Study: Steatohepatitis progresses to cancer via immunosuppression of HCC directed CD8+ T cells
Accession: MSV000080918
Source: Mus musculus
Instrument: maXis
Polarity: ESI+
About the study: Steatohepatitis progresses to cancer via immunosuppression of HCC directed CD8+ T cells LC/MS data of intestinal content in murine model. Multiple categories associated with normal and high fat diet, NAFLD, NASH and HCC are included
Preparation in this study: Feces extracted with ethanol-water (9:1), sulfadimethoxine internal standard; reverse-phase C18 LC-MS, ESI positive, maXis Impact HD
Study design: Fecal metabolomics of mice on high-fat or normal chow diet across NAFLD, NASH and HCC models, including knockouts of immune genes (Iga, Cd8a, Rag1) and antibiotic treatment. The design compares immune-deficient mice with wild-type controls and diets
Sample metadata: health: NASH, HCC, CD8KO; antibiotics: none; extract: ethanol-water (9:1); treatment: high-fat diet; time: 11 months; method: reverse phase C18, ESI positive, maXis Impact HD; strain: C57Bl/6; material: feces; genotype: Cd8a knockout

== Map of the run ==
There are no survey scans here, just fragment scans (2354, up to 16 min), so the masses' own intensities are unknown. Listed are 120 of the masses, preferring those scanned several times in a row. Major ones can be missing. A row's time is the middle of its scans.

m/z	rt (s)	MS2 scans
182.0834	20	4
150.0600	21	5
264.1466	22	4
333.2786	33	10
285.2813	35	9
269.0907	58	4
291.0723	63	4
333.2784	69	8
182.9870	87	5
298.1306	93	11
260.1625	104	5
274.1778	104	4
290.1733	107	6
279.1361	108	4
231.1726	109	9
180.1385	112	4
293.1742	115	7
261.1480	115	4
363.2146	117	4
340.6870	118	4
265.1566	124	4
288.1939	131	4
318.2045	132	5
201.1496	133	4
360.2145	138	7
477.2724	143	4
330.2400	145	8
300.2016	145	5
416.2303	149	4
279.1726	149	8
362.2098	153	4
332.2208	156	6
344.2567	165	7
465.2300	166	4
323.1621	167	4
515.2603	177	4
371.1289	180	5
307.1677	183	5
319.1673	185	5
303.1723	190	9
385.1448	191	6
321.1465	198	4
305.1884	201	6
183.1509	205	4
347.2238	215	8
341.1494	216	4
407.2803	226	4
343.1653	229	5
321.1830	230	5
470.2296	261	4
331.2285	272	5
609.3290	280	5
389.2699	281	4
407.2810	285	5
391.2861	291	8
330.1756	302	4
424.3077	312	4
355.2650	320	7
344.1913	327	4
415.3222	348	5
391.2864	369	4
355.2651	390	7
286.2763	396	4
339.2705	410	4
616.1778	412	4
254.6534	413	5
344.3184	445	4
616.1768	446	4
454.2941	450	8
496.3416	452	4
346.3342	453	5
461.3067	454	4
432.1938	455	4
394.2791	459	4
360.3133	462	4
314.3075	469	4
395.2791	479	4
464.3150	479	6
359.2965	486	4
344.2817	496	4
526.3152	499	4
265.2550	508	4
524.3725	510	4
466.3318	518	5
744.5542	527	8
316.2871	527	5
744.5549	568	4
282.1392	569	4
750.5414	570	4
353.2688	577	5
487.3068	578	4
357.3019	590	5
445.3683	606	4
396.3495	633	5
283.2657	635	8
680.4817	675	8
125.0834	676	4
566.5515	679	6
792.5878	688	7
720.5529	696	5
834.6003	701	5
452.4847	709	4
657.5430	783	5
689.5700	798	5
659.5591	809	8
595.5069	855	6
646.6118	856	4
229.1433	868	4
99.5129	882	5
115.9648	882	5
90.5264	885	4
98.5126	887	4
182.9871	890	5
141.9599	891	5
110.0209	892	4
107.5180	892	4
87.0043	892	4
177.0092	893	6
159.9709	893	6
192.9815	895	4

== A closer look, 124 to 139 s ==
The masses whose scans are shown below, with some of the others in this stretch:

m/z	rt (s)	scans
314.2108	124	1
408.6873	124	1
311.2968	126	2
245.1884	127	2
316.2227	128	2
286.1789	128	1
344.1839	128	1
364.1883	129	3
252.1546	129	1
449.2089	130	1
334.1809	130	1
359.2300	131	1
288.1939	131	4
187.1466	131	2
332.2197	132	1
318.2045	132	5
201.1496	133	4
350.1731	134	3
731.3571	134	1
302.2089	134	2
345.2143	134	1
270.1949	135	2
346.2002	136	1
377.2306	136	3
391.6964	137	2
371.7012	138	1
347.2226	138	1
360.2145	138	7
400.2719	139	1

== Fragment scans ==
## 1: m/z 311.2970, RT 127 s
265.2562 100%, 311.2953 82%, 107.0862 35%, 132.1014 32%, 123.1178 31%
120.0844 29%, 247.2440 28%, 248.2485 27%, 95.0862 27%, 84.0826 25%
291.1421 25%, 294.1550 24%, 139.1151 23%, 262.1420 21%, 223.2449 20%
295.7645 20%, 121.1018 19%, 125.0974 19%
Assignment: Losses from the precursor: C2H6O to 265.2562. By mass alone: 125.0974 C8H13O+, 123.1178 C9H15+, 107.0862 C8H11+, 95.0862 C7H11+. No confident formula. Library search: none.

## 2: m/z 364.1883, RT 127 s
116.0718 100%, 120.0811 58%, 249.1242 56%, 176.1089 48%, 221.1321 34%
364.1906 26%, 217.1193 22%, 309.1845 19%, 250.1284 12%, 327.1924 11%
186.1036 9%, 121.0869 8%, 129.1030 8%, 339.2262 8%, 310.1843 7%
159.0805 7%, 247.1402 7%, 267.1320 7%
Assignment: Best ion formula, uncertain: C18H26N3O5+. This scan alone may not settle the call. (p = 0.78).
Possible structures for C18H25N3O5 [M+H]+ (probability): Thr-Phe-Pro, CC(O)C(N)C(=O)NC(Cc1ccccc1)C(=O)N1CCCC1C(=O)O: 10%; Thr-Pro-Phe, CC(O)C(N)C(=O)N1CCCC1C(=O)NC(Cc1ccccc1)C(=O)O: 7%; CNC(CO)C(=O)NC(Cc1ccccc1)C(=O)N1CCCC1C(=O)O (in silico): 3%; other: 80%
Peak assignments: 116.0718: C5H10NO2+; 120.0811: C8H10N+; 129.1030: C6H13N2O+; 159.0805: C11H11O+; 186.1036: C11H12N3+; 217.1193: C9H17N2O4+; 221.1321: C17H17+; 249.1242: C13H17N2O3+; 267.1320: C13H19N2O4+ (C5H7NO lost); 364.1906: precursor

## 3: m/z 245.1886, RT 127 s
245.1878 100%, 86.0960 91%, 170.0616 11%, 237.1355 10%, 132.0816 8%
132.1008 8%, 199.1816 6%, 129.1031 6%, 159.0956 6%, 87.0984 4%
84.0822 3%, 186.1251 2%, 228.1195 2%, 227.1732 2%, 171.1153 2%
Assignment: Likely H-Ile-Leu-OH, CCC(C)C(N)C(=O)NC(CC(C)C)C(=O)O or a close isomer (C12H24N2O3, [M+H]+). (p = 0.76). Likely class: Carboxylic acids and derivatives.
Peak assignments: 86.0960: C5H12N+; 129.1031: C6H13N2O+; 132.0816: C9H10N+; 132.1008: C6H14NO2+; 199.1816: C11H23N2O+ (CH2O2 lost); 245.1878: precursor

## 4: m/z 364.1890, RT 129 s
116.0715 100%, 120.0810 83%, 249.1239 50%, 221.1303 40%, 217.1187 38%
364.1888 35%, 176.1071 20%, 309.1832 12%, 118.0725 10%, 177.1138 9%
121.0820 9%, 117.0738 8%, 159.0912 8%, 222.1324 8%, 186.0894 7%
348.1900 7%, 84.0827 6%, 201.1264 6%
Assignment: Best ion formula, uncertain: C18H26N3O5+. This scan alone may not settle the call. (p = 0.78).
Possible structures for C18H25N3O5 [M+H]+ (probability): Thr-Phe-Pro, CC(O)C(N)C(=O)NC(Cc1ccccc1)C(=O)N1CCCC1C(=O)O: 10%; Thr-Pro-Phe, CC(O)C(N)C(=O)N1CCCC1C(=O)NC(Cc1ccccc1)C(=O)O: 7%; CNC(CO)C(=O)NC(Cc1ccccc1)C(=O)N1CCCC1C(=O)O (in silico): 3%; other: 80%
Peak assignments: 116.0715: C5H10NO2+; 120.0810: C8H10N+; 159.0912: C10H11N2+; 176.1071: C11H14NO+; 186.0894: C12H12NO+; 201.1264: C14H17O+; 217.1187: C9H17N2O4+; 249.1239: C13H17N2O3+; 309.1832: C16H25N2O4+ (C2HNO lost); 364.1888: precursor

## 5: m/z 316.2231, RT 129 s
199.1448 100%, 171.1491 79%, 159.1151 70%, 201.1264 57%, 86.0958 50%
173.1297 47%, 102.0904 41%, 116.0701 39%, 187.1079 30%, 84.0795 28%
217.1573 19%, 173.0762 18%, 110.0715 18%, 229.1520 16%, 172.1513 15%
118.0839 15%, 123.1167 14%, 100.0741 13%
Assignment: By mass alone: 116.0701 C5H10NO2+, 86.0958 C5H12N+, 84.0795 C5H10N+. Candidate ion formulas, none certain: C15H30N3O4+ 0.27. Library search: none.

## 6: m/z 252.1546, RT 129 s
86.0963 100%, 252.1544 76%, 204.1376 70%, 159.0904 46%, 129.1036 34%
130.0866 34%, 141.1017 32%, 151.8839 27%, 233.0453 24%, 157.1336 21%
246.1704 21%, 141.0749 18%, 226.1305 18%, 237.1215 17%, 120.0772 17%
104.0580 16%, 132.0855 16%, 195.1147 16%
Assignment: By mass alone: 129.1036 C6H13N2O+, 86.0963 C5H12N+. No confident formula. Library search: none.

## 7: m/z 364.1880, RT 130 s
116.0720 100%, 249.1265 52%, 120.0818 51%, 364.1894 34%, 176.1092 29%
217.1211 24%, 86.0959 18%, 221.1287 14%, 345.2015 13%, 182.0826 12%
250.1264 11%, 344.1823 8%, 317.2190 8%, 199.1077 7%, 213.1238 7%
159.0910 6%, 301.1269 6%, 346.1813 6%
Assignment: Best ion formula, uncertain: C18H26N3O5+. This scan alone may not settle the call. (p = 0.79).
Possible structures for C18H25N3O5 [M+H]+ (probability): Thr-Phe-Pro, CC(O)C(N)C(=O)NC(Cc1ccccc1)C(=O)N1CCCC1C(=O)O: 10%; Thr-Pro-Phe, CC(O)C(N)C(=O)N1CCCC1C(=O)NC(Cc1ccccc1)C(=O)O: 7%; CNC(CO)C(=O)NC(Cc1ccccc1)C(=O)N1CCCC1C(=O)O (in silico): 3%; other: 80%
Peak assignments: 86.0959: C5H12N+; 116.0720: C5H10NO2+; 120.0818: C8H10N+; 159.0910: C10H11N2+; 182.0826: C9H12NO3+; 199.1077: C9H15N2O3+; 213.1238: C10H17N2O3+; 217.1211: C14H17O2+; 221.1287: C12H17N2O2+; 364.1894: precursor

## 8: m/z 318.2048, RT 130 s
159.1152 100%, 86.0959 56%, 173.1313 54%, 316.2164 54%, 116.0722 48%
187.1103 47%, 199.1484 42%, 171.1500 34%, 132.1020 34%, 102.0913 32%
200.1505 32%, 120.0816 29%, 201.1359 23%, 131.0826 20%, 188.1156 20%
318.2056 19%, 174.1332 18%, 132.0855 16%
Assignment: Likely formula C14H27N3O5 ([M+H]+, ion C14H28N3O5+). This scan alone may not settle the call. (p = 0.91).
Peak assignments: 86.0959: C5H12N+; 102.0913: C5H12NO+; 116.0722: C5H10NO2+; 120.0816: C8H10N+; 131.0826: C5H11N2O2+; 132.1020: C6H14NO2+; 159.1152: C12H15+; 171.1500: C9H19N2O+; 173.1313: C13H17+; 318.2056: precursor

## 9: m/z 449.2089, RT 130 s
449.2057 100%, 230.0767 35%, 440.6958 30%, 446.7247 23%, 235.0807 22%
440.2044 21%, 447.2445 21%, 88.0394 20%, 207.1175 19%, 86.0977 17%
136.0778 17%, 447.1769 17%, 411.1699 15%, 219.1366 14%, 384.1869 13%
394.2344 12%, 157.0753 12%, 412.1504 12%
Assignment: By mass alone: 88.0394 C3H6NO2+, 86.0977 C5H12N+. No confident formula. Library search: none.

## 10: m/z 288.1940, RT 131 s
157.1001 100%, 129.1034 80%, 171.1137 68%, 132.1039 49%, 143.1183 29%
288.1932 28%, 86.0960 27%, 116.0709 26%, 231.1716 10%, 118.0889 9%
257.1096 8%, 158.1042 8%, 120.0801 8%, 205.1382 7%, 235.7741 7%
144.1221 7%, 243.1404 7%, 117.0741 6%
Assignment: Likely formula C13H25N3O4 ([M+H]+, ion C13H26N3O4+). (p = 0.97).
Possible structures for C13H25N3O4 [M+H]+ (probability): Gly-Val-Leu, CC(C)CC(NC(=O)C(NC(=O)CN)C(C)C)C(=O)O: 16%; Gly-Leu-Val, CC(C)CC(NC(=O)CN)C(=O)NC(C(=O)O)C(C)C: 11%; Gly-Val-Ile, CCC(C)C(NC(=O)C(NC(=O)CN)C(C)C)C(=O)O: 9%; Gly-Ile-Val, CCC(C)C(NC(=O)CN)C(=O)NC(C(=O)O)C(C)C: 7%; other: 57%
Peak assignments: 86.0960: C5H12N+; 116.0709: C5H10NO2+; 120.0801: C8H10N+; 129.1034: C6H13N2O+; 143.1183: C7H15N2O+; 157.1001: C12H13+; 171.1137: C8H15N2O2+; 231.1716: C11H23N2O3+ (C2H3NO lost); 288.1932: precursor

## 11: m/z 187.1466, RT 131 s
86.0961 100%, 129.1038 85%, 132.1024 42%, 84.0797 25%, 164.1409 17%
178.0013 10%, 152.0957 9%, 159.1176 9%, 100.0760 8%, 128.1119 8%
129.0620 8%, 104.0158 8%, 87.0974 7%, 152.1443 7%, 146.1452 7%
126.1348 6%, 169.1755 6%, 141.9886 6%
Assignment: By mass alone: 129.1038 C6H13N2O+. No confident formula. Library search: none.

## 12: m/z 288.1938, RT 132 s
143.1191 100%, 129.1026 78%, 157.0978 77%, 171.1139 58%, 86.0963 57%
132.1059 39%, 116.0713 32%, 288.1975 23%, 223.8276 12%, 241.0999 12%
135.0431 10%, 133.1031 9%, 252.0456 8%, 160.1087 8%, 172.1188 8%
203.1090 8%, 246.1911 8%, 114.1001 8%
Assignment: Likely formula C13H25N3O4 ([M+H]+, ion C13H26N3O4+). (p = 0.95).
Possible structures for C13H25N3O4 [M+H]+ (probability): Gly-Val-Leu, CC(C)CC(NC(=O)C(NC(=O)CN)C(C)C)C(=O)O: 16%; Gly-Leu-Val, CC(C)CC(NC(=O)CN)C(=O)NC(C(=O)O)C(C)C: 11%; Gly-Val-Ile, CCC(C)C(NC(=O)C(NC(=O)CN)C(C)C)C(=O)O: 9%; Gly-Ile-Val, CCC(C)C(NC(=O)CN)C(=O)NC(C(=O)O)C(C)C: 7%; other: 57%
Peak assignments: 86.0963: C5H12N+; 116.0713: C5H10NO2+; 129.1026: C6H13N2O+; 135.0431: C8H7O2+; 143.1191: C7H15N2O+; 157.0978: C7H13N2O2+; 160.1087: C6H14N3O2+; 171.1139: C8H15N2O2+

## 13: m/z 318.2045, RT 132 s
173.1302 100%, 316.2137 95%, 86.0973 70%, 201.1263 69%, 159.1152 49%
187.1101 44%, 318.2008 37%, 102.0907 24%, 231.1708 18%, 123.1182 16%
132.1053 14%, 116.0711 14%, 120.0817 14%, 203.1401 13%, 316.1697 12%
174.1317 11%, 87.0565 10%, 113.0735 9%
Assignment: Likely formula C14H27N3O5 ([M+H]+, ion C14H28N3O5+). (p = 0.96). Likely class: Carboxylic acids and derivatives.
Peak assignments: 86.0973: C5H12N+; 87.0565: C3H7N2O+; 102.0907: C5H12NO+; 116.0711: C5H10NO2+; 120.0817: C8H10N+; 123.1182: C9H15+; 159.1152: C12H15+; 173.1302: C8H17N2O2+; 203.1401: C9H19N2O3+; 231.1708: C11H23N2O3+ (C3H5NO2 lost); 318.2008: precursor

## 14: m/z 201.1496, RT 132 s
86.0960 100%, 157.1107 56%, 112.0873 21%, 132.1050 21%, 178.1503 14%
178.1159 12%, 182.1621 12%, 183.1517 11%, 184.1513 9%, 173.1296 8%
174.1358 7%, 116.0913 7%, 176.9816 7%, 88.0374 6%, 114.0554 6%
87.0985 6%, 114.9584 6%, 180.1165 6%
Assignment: No confident formula. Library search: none.

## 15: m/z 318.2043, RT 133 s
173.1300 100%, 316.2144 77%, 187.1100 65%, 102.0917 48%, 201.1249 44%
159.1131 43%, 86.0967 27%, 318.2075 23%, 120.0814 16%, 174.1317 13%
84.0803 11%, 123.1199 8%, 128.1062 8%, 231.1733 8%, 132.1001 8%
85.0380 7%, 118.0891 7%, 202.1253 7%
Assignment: Likely formula C14H27N3O5 ([M+H]+, ion C14H28N3O5+). (p = 0.96). Likely class: Carboxylic acids and derivatives.
Peak assignments: 84.0803: C5H10N+; 85.0380: C3H5N2O+; 86.0967: C5H12N+; 102.0917: C5H12NO+; 120.0814: C8H10N+; 128.1062: C7H14NO+; 132.1001: C6H14NO2+; 159.1131: C7H15N2O2+; 173.1300: C8H17N2O2+; 201.1249: C9H17N2O3+

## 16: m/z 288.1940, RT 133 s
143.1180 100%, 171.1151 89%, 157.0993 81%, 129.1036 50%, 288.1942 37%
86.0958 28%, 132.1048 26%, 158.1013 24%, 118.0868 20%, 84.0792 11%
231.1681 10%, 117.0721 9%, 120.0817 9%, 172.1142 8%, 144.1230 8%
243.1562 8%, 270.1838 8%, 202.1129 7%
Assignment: Best ion formula, uncertain: C13H26N3O4+. This scan alone may not settle the call.

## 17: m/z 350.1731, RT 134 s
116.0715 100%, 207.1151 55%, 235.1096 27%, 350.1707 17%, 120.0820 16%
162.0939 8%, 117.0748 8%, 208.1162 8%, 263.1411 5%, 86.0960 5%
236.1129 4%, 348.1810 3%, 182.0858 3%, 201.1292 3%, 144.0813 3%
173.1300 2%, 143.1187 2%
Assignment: Likely Ser-Phe-Pro, NC(CO)C(=O)NC(Cc1ccccc1)C(=O)N1CCCC1C(=O)O or a close isomer (C17H23N3O5, [M+H]+). (p = 0.71). Likely class: Carboxylic acids and derivatives.
Peak assignments: 86.0960: C5H12N+; 116.0715: C5H10NO2+; 120.0820: C8H10N+; 207.1151: C16H15+; 235.1096: C12H15N2O3+; 350.1707: precursor

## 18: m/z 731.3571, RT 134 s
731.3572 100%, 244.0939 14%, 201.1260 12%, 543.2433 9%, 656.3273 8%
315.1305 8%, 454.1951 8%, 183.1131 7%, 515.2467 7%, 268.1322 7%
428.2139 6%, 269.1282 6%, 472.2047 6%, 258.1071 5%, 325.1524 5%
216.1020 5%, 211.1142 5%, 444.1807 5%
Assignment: Likely formula C30H50N8O13 ([M+H]+, ion C30H51N8O13+). (p = 0.85). Likely class: Polypeptides.
Peak assignments: 183.1131: C9H15N2O2+; 216.1020: C13H14NO2+; 656.3273: C28H46N7O11+ (C2H5NO2 lost); 731.3572: precursor

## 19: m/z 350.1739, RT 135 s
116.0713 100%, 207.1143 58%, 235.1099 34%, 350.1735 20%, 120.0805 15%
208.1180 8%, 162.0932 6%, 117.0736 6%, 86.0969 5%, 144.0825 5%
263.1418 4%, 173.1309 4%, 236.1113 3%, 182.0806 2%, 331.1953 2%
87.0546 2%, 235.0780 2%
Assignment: Likely Ser-Phe-Pro, NC(CO)C(=O)NC(Cc1ccccc1)C(=O)N1CCCC1C(=O)O or a close isomer (C17H23N3O5, [M+H]+). (p = 0.71). Likely class: Carboxylic acids and derivatives.
Peak assignments: 86.0969: C5H12N+; 116.0713: C5H10NO2+; 120.0805: C8H10N+; 144.0825: C10H10N+; 207.1143: C11H15N2O2+; 350.1735: precursor

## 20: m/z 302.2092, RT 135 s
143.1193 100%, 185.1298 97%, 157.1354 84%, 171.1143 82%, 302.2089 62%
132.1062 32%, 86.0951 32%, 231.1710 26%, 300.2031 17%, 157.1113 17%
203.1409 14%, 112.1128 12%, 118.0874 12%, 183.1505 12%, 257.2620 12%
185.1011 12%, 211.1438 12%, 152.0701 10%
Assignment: Likely formula C14H27N3O4 ([M+H]+, ion C14H28N3O4+). (p = 0.92).
Possible structures for C14H27N3O4 [M+H]+ (probability): Ala-Leu-Val, CC(C)CC(NC(=O)C(C)N)C(=O)NC(C(=O)O)C(C)C: 17%; Ala-Ile-Val, CCC(C)C(NC(=O)C(C)N)C(=O)NC(C(=O)O)C(C)C: 9%; Ala-Val-Leu, CC(C)CC(NC(=O)C(NC(=O)C(C)N)C(C)C)C(=O)O: 3%; other: 71%
Peak assignments: 86.0951: C5H12N+; 112.1128: C7H14N+; 118.0874: C5H12NO2+; 143.1193: C7H15N2O+; 152.0701: C8H10NO2+; 171.1143: C8H15N2O2+; 183.1505: C10H19N2O+; 185.1298: C9H17N2O2+; 211.1438: C11H19N2O2+ (C3H9NO2 lost); 231.1710: C11H23N2O3+ (C3H5NO lost)

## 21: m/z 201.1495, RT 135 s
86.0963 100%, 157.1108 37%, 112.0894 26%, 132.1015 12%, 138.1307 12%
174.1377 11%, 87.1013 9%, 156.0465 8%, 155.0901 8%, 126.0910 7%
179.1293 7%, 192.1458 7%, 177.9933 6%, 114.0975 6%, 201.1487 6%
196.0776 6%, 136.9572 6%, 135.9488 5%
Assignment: Losses from the precursor: HCN to 174.1377. No confident formula. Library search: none.

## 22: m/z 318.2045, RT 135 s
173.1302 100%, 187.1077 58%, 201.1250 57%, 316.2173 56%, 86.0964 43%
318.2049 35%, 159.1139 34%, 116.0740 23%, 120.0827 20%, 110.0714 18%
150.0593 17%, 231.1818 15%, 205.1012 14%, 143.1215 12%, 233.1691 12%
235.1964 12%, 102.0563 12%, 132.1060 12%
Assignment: Likely formula C14H27N3O5 ([M+H]+, ion C14H28N3O5+). This scan alone may not settle the call. (p = 0.92).
Peak assignments: 86.0964: C5H12N+; 102.0563: C4H8NO2+; 110.0714: C5H8N3+; 159.1139: C7H15N2O2+; 173.1302: C8H17N2O2+; 187.1077: C8H15N2O3+; 201.1250: C9H17N2O3+; 318.2049: precursor

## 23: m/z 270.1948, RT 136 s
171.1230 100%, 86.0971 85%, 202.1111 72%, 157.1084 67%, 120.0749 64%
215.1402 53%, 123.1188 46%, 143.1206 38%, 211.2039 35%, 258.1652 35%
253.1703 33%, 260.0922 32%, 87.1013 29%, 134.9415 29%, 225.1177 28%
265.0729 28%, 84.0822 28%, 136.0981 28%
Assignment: Losses from the precursor: NH3 to 253.1703. By mass alone: 86.0971 C5H12N+, 84.0822 C5H10N+. No confident formula. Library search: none.

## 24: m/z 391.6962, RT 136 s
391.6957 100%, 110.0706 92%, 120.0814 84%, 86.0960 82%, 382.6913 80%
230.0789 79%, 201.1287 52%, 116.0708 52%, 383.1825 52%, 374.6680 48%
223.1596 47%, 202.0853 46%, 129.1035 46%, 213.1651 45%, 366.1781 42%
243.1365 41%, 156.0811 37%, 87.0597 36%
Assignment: Losses from the precursor: NH3 to 374.6680. By mass alone: 156.0811 C11H10N+, 129.1035 C6H13N2O+, 116.0708 C5H10NO2+, 86.0960 C5H12N+. No confident formula. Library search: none.

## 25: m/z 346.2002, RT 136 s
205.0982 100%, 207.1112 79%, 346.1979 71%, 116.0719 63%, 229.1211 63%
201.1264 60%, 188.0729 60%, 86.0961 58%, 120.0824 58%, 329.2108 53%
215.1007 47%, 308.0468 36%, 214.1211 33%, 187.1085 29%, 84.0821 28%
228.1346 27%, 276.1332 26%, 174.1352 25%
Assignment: Likely formula C15H27N3O6 ([M+H]+, ion C15H28N3O6+). This scan alone may not settle the call. (p = 0.89).
Peak assignments: 84.0821: C5H10N+; 86.0961: C5H12N+; 116.0719: C5H10NO2+; 120.0824: C8H10N+; 187.1085: C8H15N2O3+; 201.1264: C14H17O+; 214.1211: C14H16NO+; 215.1007: C9H15N2O4+; 228.1346: C10H18N3O3+; 276.1332: C14H18N3O3+; 346.1979: precursor

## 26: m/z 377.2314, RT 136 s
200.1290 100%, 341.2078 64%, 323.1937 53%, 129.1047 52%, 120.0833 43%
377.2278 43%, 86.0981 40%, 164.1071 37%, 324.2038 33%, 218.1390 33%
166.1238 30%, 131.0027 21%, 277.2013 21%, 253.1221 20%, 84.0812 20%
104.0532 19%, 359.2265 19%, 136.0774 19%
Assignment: Best ion formula, uncertain: C17H33N2O7+. This scan alone may not settle the call. (p = 0.72).
Peak assignments: 84.0812: C5H10N+; 86.0981: C5H12N+; 164.1071: C10H14NO+; 166.1238: C10H16NO+; 200.1290: C10H18NO3+; 218.1390: C10H20NO4+; 277.2013: C14H29O5+; 341.2078: C17H29N2O5+ (2 H2O lost); 377.2278: precursor

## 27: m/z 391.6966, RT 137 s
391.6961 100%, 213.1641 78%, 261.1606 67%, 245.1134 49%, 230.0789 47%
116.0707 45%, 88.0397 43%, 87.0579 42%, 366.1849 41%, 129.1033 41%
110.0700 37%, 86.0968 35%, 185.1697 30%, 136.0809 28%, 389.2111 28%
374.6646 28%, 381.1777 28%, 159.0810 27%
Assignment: By mass alone: 116.0707 C5H10NO2+, 88.0397 C3H6NO2+, 86.0968 C5H12N+. No confident formula. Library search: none.

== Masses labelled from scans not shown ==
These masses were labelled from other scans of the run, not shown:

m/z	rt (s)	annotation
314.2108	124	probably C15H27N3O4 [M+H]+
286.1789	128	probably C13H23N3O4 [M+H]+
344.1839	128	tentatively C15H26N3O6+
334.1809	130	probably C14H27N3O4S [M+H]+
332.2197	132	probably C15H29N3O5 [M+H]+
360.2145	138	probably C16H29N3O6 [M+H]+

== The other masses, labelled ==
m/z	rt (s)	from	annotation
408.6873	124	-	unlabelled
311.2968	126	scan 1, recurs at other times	unlabelled (perhaps background, or a peak's tail)
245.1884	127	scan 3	likely H-Ile-Leu-OH or an isomer, C12H24N2O3 [M+H]+
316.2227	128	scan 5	unlabelled
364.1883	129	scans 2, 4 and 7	tentatively C18H26N3O5+
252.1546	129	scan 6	unlabelled
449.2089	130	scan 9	unlabelled
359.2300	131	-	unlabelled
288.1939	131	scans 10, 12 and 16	probably C13H25N3O4 [M+H]+
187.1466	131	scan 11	unlabelled
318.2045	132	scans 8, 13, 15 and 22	probably C14H27N3O5 [M+H]+
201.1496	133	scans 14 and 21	unlabelled
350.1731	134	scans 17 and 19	likely Ser-Phe-Pro or an isomer, C17H23N3O5 [M+H]+
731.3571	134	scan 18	probably C30H50N8O13 [M+H]+
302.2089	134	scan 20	probably C14H27N3O4 [M+H]+
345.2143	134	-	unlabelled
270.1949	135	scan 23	unlabelled
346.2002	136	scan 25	probably C15H27N3O6 [M+H]+
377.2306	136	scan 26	tentatively C17H33N2O7+
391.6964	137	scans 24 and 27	unlabelled
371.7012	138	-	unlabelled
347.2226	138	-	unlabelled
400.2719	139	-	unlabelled